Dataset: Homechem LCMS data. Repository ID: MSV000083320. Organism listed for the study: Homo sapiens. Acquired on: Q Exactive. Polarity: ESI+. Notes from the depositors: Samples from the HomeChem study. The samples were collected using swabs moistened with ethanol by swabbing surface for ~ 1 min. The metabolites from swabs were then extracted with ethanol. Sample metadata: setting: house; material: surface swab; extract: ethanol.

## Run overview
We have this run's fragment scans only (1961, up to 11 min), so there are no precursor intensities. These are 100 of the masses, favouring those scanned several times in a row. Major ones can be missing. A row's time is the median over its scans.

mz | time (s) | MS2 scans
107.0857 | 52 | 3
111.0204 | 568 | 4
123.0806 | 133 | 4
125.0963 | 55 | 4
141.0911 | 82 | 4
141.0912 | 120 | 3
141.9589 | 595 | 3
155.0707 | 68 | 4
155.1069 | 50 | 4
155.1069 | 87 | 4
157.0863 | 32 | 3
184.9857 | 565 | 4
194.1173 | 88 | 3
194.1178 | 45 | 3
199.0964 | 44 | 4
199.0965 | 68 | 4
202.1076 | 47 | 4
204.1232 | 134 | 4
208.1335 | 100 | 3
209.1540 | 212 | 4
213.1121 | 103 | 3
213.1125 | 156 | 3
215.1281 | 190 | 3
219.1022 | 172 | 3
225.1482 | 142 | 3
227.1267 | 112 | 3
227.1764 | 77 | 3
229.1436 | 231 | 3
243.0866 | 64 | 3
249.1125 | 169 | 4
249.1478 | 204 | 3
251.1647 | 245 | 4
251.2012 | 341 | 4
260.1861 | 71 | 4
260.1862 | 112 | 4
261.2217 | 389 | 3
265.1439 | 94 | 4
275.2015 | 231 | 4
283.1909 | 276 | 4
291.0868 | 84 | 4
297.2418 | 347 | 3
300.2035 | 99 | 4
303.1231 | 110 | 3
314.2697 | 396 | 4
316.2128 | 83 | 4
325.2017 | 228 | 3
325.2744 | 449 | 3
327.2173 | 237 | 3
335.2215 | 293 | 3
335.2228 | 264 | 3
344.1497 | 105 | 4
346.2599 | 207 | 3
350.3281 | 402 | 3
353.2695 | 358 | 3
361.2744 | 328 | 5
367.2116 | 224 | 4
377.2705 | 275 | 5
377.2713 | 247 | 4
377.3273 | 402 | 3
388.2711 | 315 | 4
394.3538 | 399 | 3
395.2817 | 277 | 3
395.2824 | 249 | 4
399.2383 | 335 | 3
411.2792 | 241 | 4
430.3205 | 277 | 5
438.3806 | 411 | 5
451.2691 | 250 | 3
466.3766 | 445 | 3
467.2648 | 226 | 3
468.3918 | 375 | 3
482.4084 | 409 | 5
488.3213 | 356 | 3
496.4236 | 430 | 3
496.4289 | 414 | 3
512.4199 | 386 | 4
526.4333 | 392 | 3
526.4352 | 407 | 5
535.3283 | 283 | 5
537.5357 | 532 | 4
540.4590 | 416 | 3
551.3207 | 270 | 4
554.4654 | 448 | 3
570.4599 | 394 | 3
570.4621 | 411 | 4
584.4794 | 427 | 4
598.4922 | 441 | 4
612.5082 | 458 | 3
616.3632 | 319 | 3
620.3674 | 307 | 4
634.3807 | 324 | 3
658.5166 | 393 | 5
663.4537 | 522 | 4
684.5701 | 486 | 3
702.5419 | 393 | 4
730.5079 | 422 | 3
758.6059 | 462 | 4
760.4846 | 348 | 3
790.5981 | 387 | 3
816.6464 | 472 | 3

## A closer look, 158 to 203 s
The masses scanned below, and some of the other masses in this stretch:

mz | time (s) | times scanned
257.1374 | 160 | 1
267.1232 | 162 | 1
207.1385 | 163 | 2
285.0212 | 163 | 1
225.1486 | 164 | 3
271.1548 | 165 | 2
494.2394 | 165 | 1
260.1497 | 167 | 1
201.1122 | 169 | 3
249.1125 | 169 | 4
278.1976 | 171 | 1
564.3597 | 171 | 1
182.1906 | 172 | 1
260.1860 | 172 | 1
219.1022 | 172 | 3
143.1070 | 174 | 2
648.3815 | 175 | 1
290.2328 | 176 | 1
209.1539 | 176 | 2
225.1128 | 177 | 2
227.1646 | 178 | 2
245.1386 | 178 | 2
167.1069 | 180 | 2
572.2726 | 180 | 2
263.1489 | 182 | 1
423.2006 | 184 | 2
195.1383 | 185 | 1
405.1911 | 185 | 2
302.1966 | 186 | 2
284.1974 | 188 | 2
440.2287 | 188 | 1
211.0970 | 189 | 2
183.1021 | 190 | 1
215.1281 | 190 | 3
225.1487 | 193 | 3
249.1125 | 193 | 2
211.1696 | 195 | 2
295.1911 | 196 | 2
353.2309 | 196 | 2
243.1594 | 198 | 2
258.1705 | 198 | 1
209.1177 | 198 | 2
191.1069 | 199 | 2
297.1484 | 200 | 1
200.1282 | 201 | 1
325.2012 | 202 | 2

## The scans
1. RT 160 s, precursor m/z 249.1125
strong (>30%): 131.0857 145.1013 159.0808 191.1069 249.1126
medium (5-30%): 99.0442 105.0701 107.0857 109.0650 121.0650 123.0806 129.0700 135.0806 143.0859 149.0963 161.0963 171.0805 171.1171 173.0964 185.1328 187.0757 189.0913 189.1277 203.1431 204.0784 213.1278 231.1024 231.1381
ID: Composition C14H17O4+; not identified further.
Peaks:
249.1126: C14H17O4+ (precursor)
231.1024: C14H15O3+
204.0784: C12H12O3+•
191.1069: C12H15O2+
189.0913: C12H13O2+
187.0757: C12H11O2+
173.0964: C12H13O+
171.1171: C13H15+
171.0805: C12H11O+
161.0963: C11H13O+
159.0808: C11H11O+
149.0963: C10H13O+
145.1013: C11H13+
143.0859: C11H11+
131.0857: C10H11+
129.0700: C10H9+
121.0650: C8H9O+
109.0650: C7H9O+
107.0857: C8H11+
105.0701: C8H9+
99.0442: C5H7O2+

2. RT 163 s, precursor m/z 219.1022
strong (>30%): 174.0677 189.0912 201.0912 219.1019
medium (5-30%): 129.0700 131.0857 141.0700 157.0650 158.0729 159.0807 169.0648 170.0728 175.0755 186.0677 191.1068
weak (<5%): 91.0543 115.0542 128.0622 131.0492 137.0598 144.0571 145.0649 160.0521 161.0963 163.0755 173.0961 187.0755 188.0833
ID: Composition C13H15O3+; not identified further.
Peaks:
219.1019: C13H15O3+ (precursor)
201.0912: C13H13O2+
191.1068: C12H15O2+
189.0912: C12H13O2+
187.0755: C12H11O2+
186.0677: C12H10O2+•
175.0755: C11H11O2+
174.0677: C11H10O2+•
169.0648: C12H9O+
159.0807: C11H11O+
157.0650: C11H9O+
141.0700: C11H9+
131.0857: C10H11+
129.0700: C10H9+

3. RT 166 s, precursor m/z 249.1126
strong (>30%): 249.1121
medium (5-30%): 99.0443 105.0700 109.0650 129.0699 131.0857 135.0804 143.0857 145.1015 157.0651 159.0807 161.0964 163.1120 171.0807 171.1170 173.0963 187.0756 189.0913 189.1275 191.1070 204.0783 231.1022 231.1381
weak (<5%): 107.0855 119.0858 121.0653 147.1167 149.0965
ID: Composition C14H17O4+; not identified further.
Peaks:
249.1121: C14H17O4+ (precursor)
231.1022: C14H15O3+
204.0783: C12H12O3+•
191.1070: C12H15O2+
189.0913: C12H13O2+
187.0756: C12H11O2+
173.0963: C12H13O+
171.1170: C13H15+
171.0807: C12H11O+
163.1120: C11H15O+
161.0964: C11H13O+
159.0807: C11H11O+
157.0651: C11H9O+
149.0965: C10H13O+
147.1167: C11H15+
145.1015: C11H13+
143.0857: C11H11+
131.0857: C10H11+
129.0699: C10H9+
121.0653: C8H9O+
119.0858: C9H11+
109.0650: C7H9O+
107.0855: C8H11+
105.0700: C8H9+
99.0443: C5H7O2+

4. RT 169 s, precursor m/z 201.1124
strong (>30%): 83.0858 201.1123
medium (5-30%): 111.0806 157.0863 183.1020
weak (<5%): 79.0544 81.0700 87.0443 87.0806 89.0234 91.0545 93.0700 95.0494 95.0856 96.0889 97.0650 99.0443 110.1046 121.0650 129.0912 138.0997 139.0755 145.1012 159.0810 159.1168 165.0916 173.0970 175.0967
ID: Composition C10H17O4+; not identified further. Possibly formed in the source.
Peaks:
201.1123: C10H17O4+ (precursor)
183.1020: C10H15O3+
175.0967: C8H15O4+
157.0863: C8H13O3+
139.0755: C8H11O2+
129.0912: C7H13O2+
121.0650: C8H9O+
111.0806: C7H11O+
99.0443: C5H7O2+
95.0856: C7H11+
93.0700: C7H9+
83.0858: C6H11+

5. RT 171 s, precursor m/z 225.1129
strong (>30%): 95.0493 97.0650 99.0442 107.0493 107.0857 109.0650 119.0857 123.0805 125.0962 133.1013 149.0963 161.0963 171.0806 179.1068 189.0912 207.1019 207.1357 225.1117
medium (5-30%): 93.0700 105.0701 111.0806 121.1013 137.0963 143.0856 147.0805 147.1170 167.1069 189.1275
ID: Composition C12H17O4+; not identified further.
Peaks:
225.1117: C12H17O4+ (precursor)
207.1019: C12H15O3+
189.0912: C12H13O2+
179.1068: C11H15O2+
171.0806: C12H11O+
167.1069: C10H15O2+
161.0963: C11H13O+
149.0963: C10H13O+
147.1170: C11H15+
147.0805: C10H11O+
143.0856: C11H11+
137.0963: C9H13O+
133.1013: C10H13+
119.0857: C9H11+
111.0806: C7H11O+
109.0650: C7H9O+
107.0857: C8H11+
107.0493: C7H7O+
105.0701: C8H9+
99.0442: C5H7O2+
97.0650: C6H9O+
95.0493: C6H7O+
93.0700: C7H9+

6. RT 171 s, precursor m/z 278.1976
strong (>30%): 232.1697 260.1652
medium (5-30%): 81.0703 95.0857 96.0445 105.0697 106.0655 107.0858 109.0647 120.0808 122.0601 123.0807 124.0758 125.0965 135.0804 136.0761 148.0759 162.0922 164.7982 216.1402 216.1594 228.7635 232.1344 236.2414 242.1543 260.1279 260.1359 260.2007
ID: Ion formula probably C13H28NO5+. A better scan would help confirm this.

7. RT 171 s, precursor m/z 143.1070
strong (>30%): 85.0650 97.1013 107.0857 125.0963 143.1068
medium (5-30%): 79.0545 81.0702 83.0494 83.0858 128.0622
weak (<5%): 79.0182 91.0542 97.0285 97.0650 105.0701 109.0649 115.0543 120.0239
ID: Composition C8H15O2+; not identified further.
Peaks:
143.1068: C8H15O2+ (precursor)
107.0857: C8H11+
97.1013: C7H13+
85.0650: C5H9O+
83.0858: C6H11+
83.0494: C5H7O+
81.0702: C6H9+
79.0545: C6H7+

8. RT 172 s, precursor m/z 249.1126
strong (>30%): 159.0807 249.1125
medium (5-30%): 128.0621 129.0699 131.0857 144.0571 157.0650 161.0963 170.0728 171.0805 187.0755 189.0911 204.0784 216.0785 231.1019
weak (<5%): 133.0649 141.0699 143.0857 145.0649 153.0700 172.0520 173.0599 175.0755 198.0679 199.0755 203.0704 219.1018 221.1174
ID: Composition C14H17O4+; not identified further.
Peaks:
249.1125: C14H17O4+ (precursor)
231.1019: C14H15O3+
221.1174: C13H17O3+
219.1018: C13H15O3+
216.0785: C13H12O3+•
204.0784: C12H12O3+•
203.0704: C12H11O3+
199.0755: C13H11O2+
189.0911: C12H13O2+
187.0755: C12H11O2+
175.0755: C11H11O2+
173.0599: C11H9O2+
171.0805: C12H11O+
170.0728: C12H10O+•
161.0963: C11H13O+
159.0807: C11H11O+
157.0650: C11H9O+
153.0700: C12H9+
145.0649: C10H9O+
144.0571: C10H8O+•
143.0857: C11H11+
141.0699: C11H9+
133.0649: C9H9O+
131.0857: C10H11+
129.0699: C10H9+
128.0621: C10H8+•

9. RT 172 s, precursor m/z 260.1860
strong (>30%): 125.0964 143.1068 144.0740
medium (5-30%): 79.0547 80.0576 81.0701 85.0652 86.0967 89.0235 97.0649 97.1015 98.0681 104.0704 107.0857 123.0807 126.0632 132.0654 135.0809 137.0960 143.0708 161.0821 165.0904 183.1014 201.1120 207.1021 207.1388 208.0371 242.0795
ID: Likely formula C13H22O4 ([M+NH4]+, ion C13H26NO4+).
Peaks:
207.1388: C13H19O2+
201.1120: C10H17O4+
183.1014: C10H15O3+
165.0904: C10H13O2+
143.1068: C8H15O2+
143.0708: C7H11O3+
137.0960: C9H13O+
107.0857: C8H11+
97.1015: C7H13+
97.0649: C6H9O+
89.0235: C3H5O3+
85.0652: C5H9O+
81.0701: C6H9+
79.0547: C6H7+

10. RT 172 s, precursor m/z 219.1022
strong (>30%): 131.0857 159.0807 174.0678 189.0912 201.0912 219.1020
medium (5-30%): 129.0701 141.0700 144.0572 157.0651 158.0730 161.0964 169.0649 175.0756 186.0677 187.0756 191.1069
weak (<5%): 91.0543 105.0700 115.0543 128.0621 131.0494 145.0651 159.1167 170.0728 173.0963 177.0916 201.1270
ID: Composition C13H15O3+; not identified further.
Peaks:
219.1020: C13H15O3+ (precursor)
201.0912: C13H13O2+
191.1069: C12H15O2+
189.0912: C12H13O2+
187.0756: C12H11O2+
186.0677: C12H10O2+•
177.0916: C11H13O2+
175.0756: C11H11O2+
174.0678: C11H10O2+•
173.0963: C12H13O+
169.0649: C12H9O+
161.0964: C11H13O+
159.0807: C11H11O+
157.0651: C11H9O+
145.0651: C10H9O+
144.0572: C10H8O+•
141.0700: C11H9+
131.0857: C10H11+
131.0494: C9H7O+
129.0701: C10H9+
115.0543: C9H7+
91.0543: C7H7+

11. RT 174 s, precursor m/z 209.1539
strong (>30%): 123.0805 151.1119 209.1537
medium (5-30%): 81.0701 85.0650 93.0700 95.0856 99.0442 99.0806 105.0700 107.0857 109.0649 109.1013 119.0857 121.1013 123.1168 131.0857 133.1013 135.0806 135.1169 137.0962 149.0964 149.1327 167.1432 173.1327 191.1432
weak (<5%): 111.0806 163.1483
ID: Composition C13H21O2+; not identified further.
Peaks:
209.1537: C13H21O2+ (precursor)
191.1432: C13H19O+
173.1327: C13H17+
167.1432: C11H19O+
163.1483: C12H19+
151.1119: C10H15O+
149.1327: C11H17+
149.0964: C10H13O+
137.0962: C9H13O+
135.1169: C10H15+
133.1013: C10H13+
131.0857: C10H11+
123.1168: C9H15+
119.0857: C9H11+
111.0806: C7H11O+
109.1013: C8H13+
109.0649: C7H9O+
107.0857: C8H11+
105.0700: C8H9+
99.0806: C6H11O+
99.0442: C5H7O2+
95.0856: C7H11+
93.0700: C7H9+
85.0650: C5H9O+
81.0701: C6H9+

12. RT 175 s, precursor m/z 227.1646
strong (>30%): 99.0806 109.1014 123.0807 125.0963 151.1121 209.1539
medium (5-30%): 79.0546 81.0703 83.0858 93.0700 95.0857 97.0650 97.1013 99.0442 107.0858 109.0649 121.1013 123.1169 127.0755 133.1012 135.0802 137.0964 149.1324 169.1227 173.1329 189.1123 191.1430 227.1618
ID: Composition C13H23O3+; not identified further.
Peaks:
227.1618: C13H23O3+ (precursor)
209.1539: C13H21O2+
191.1430: C13H19O+
173.1329: C13H17+
169.1227: C10H17O2+
151.1121: C10H15O+
149.1324: C11H17+
137.0964: C9H13O+
133.1012: C10H13+
127.0755: C7H11O2+
123.1169: C9H15+
109.1014: C8H13+
109.0649: C7H9O+
107.0858: C8H11+
99.0806: C6H11O+
99.0442: C5H7O2+
97.1013: C7H13+
97.0650: C6H9O+
95.0857: C7H11+
93.0700: C7H9+
83.0858: C6H11+
81.0703: C6H9+
79.0546: C6H7+

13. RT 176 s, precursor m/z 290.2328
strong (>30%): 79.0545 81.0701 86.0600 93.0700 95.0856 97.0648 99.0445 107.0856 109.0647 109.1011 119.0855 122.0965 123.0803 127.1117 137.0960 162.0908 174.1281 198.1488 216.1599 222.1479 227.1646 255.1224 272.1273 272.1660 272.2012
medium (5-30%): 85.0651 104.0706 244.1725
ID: Composition C15H32NO4+; not identified further. A better scan would help confirm this.
Peaks:
227.1646: C13H23O3+
216.1599: C11H22NO3+
174.1281: C12H16N+
137.0960: C9H13O+
127.1117: C8H15O+
119.0855: C9H11+
109.1011: C8H13+
109.0647: C7H9O+
107.0856: C8H11+
99.0445: C5H7O2+
97.0648: C6H9O+
95.0856: C7H11+
93.0700: C7H9+
85.0651: C5H9O+
81.0701: C6H9+
79.0545: C6H7+

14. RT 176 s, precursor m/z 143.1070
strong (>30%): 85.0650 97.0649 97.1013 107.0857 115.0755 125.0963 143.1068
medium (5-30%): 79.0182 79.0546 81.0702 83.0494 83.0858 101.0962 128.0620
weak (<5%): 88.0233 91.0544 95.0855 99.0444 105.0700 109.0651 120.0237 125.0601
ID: Likely formula C8H14O2 ([M+H]+, ion C8H15O2+).
Peaks:
143.1068: C8H15O2+ (precursor)
115.0755: C6H11O2+
107.0857: C8H11+
101.0962: C6H13O+
97.1013: C7H13+
97.0649: C6H9O+
85.0650: C5H9O+
83.0858: C6H11+
83.0494: C5H7O+
81.0702: C6H9+
79.0546: C6H7+

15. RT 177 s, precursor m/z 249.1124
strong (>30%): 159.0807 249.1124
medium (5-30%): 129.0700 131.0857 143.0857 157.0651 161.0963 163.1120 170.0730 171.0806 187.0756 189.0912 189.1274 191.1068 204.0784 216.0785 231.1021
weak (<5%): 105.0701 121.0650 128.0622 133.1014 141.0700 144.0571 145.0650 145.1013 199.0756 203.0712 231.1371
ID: Composition C14H17O4+; not identified further.
Peaks:
249.1124: C14H17O4+ (precursor)
231.1021: C14H15O3+
216.0785: C13H12O3+•
204.0784: C12H12O3+•
203.0712: C12H11O3+
199.0756: C13H11O2+
191.1068: C12H15O2+
189.0912: C12H13O2+
187.0756: C12H11O2+
171.0806: C12H11O+
170.0730: C12H10O+•
163.1120: C11H15O+
161.0963: C11H13O+
159.0807: C11H11O+
157.0651: C11H9O+
145.1013: C11H13+
145.0650: C10H9O+
144.0571: C10H8O+•
143.0857: C11H11+
141.0700: C11H9+
133.1014: C10H13+
131.0857: C10H11+
129.0700: C10H9+
128.0622: C10H8+•
121.0650: C8H9O+
105.0701: C8H9+

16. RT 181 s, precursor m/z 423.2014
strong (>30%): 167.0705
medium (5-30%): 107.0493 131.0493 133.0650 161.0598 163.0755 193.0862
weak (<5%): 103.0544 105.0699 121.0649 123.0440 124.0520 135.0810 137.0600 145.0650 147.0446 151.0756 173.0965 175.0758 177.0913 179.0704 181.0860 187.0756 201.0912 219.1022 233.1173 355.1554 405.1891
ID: Composition C22H31O8+; not identified further. Likely class: Dibenzylbutane lignans.
Peaks:
193.0862: C11H13O3+
181.0860: C10H13O3+
167.0705: C9H11O3+
163.0755: C10H11O2+
161.0598: C10H9O2+
133.0650: C9H9O+
131.0493: C9H7O+
107.0493: C7H7O+

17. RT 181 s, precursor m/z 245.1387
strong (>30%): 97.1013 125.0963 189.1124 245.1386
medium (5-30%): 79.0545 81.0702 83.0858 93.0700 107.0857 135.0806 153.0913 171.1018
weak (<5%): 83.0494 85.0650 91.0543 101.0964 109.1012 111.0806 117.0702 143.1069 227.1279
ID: Composition C12H21O5+; not identified further.
Peaks:
245.1386: C12H21O5+ (precursor)
189.1124: C9H17O4+
171.1018: C9H15O3+
153.0913: C9H13O2+
143.1069: C8H15O2+
107.0857: C8H11+
97.1013: C7H13+
93.0700: C7H9+
83.0858: C6H11+
81.0702: C6H9+
79.0545: C6H7+

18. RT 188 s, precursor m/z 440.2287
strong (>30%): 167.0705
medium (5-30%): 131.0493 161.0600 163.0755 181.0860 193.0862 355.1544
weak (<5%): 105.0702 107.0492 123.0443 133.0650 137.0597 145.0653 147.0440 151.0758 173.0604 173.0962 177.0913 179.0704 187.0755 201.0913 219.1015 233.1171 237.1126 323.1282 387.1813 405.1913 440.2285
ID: [M+NH4]+ of C22H30O8; best candidate, uncertain: 5,5'-Dimethoxysecoisolariciresinol, COc1cc(CC(CO)C(CO)Cc2cc(OC)c(O)c(OC)c2)cc(OC)c1O. Likely class: Dibenzylbutane lignans.
Peaks:
440.2285: C22H34NO8+ (precursor)
405.1913: C22H29O7+
355.1544: C21H23O5+
193.0862: C11H13O3+
181.0860: C10H13O3+
167.0705: C9H11O3+
163.0755: C10H11O2+
161.0600: C10H9O2+
151.0758: C9H11O2+
133.0650: C9H9O+
131.0493: C9H7O+
107.0492: C7H7O+
Possible structures for C22H30O8 [M+NH4]+ (probability):
5,5'-Dimethoxysecoisolariciresinol, COc1cc(CC(CO)C(CO)Cc2cc(OC)c(O)c(OC)c2)cc(OC)c1O (0.54)
none of these (0.46)

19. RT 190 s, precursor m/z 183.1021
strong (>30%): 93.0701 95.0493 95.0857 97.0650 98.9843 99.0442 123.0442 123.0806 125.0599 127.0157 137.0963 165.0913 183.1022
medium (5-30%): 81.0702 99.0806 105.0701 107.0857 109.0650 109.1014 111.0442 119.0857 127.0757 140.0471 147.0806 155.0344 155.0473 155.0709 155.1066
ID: Composition C10H15O3+; not identified further.
Peaks:
183.1022: C10H15O3+ (precursor)
165.0913: C10H13O2+
155.1066: C9H15O2+
155.0709: C8H11O3+
147.0806: C10H11O+
140.0471: C7H8O3+•
137.0963: C9H13O+
127.0757: C7H11O2+
125.0599: C7H9O2+
123.0442: C7H7O2+
119.0857: C9H11+
111.0442: C6H7O2+
109.1014: C8H13+
109.0650: C7H9O+
107.0857: C8H11+
105.0701: C8H9+
99.0806: C6H11O+
99.0442: C5H7O2+
97.0650: C6H9O+
95.0857: C7H11+
95.0493: C6H7O+
93.0701: C7H9+
81.0702: C6H9+

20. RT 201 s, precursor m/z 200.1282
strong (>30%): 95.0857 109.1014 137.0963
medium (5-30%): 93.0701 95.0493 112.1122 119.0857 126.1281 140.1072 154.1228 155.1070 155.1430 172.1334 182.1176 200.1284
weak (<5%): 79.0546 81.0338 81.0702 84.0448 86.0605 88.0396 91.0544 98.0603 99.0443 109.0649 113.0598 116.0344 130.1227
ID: Composition C10H18NO3+; not identified further.
Peaks:
200.1284: C10H18NO3+ (precursor)
182.1176: C10H16NO2+
172.1334: C9H18NO2+
155.1070: C9H15O2+
154.1228: C9H16NO+
140.1072: C8H14NO+
137.0963: C9H13O+
126.1281: C8H16N+
119.0857: C9H11+
112.1122: C7H14N+
109.1014: C8H13+
98.0603: C5H8NO+
95.0857: C7H11+
95.0493: C6H7O+
93.0701: C7H9+

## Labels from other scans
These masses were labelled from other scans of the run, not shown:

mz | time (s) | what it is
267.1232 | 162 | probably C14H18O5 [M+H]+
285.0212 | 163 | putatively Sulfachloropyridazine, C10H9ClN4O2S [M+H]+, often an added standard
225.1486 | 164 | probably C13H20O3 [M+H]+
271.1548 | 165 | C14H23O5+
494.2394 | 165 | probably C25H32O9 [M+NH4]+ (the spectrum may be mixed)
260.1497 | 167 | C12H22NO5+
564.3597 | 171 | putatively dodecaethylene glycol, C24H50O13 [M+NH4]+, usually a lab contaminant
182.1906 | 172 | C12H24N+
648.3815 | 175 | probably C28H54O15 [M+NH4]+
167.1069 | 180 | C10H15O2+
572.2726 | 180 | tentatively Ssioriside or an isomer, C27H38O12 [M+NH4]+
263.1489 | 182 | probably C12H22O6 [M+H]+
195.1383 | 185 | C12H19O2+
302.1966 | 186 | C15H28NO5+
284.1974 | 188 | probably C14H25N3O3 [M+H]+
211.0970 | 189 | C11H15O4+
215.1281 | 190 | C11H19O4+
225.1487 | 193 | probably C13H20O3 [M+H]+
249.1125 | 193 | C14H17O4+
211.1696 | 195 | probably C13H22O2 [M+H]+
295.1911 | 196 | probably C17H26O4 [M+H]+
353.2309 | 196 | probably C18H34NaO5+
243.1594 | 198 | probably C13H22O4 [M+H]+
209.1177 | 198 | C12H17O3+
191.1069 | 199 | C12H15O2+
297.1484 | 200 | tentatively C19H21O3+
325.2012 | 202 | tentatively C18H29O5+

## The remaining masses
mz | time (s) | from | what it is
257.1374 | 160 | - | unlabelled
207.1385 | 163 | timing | probably [M+H-H2O]+ of the molecule that gives 225.1486 (C13H20O3)
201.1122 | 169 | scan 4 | C10H17O4+
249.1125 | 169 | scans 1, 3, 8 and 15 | C14H17O4+
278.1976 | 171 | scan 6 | tentatively C13H28NO5+
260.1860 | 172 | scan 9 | probably C13H22O4 [M+NH4]+
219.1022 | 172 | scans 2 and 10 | C13H15O3+
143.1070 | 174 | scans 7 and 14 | probably C8H14O2 [M+H]+
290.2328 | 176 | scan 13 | probably C15H32NO4+
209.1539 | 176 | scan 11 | C13H21O2+
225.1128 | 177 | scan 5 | C12H17O4+
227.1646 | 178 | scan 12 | C13H23O3+
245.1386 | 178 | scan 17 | C12H21O5+
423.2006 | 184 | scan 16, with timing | probably [M+H]+ of the molecule that gives 440.2287 (tentatively 5,5'-Dimethoxysecoisolariciresinol)
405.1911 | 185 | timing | probably [M+H-H2O]+ of the molecule that gives 440.2287 (tentatively 5,5'-Dimethoxysecoisolariciresinol)
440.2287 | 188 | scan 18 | tentatively 5,5'-Dimethoxysecoisolariciresinol, C22H30O8 [M+NH4]+
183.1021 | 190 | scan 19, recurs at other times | C10H15O3+ (perhaps background, or a peak's tail)
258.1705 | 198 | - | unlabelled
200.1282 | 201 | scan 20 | C10H18NO3+

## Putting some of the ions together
- At 164 s, 2 masses probably come from one molecule, C13H20O3: 225.1486 [M+H]+ and 207.1385 [M+H-H2O]+.
- At 188 s, 3 masses probably come from one molecule, tentatively 5,5'-Dimethoxysecoisolariciresinol (C22H30O8): 440.2287 [M+NH4]+, 423.2006 [M+H]+ and 405.1911 [M+H-H2O]+.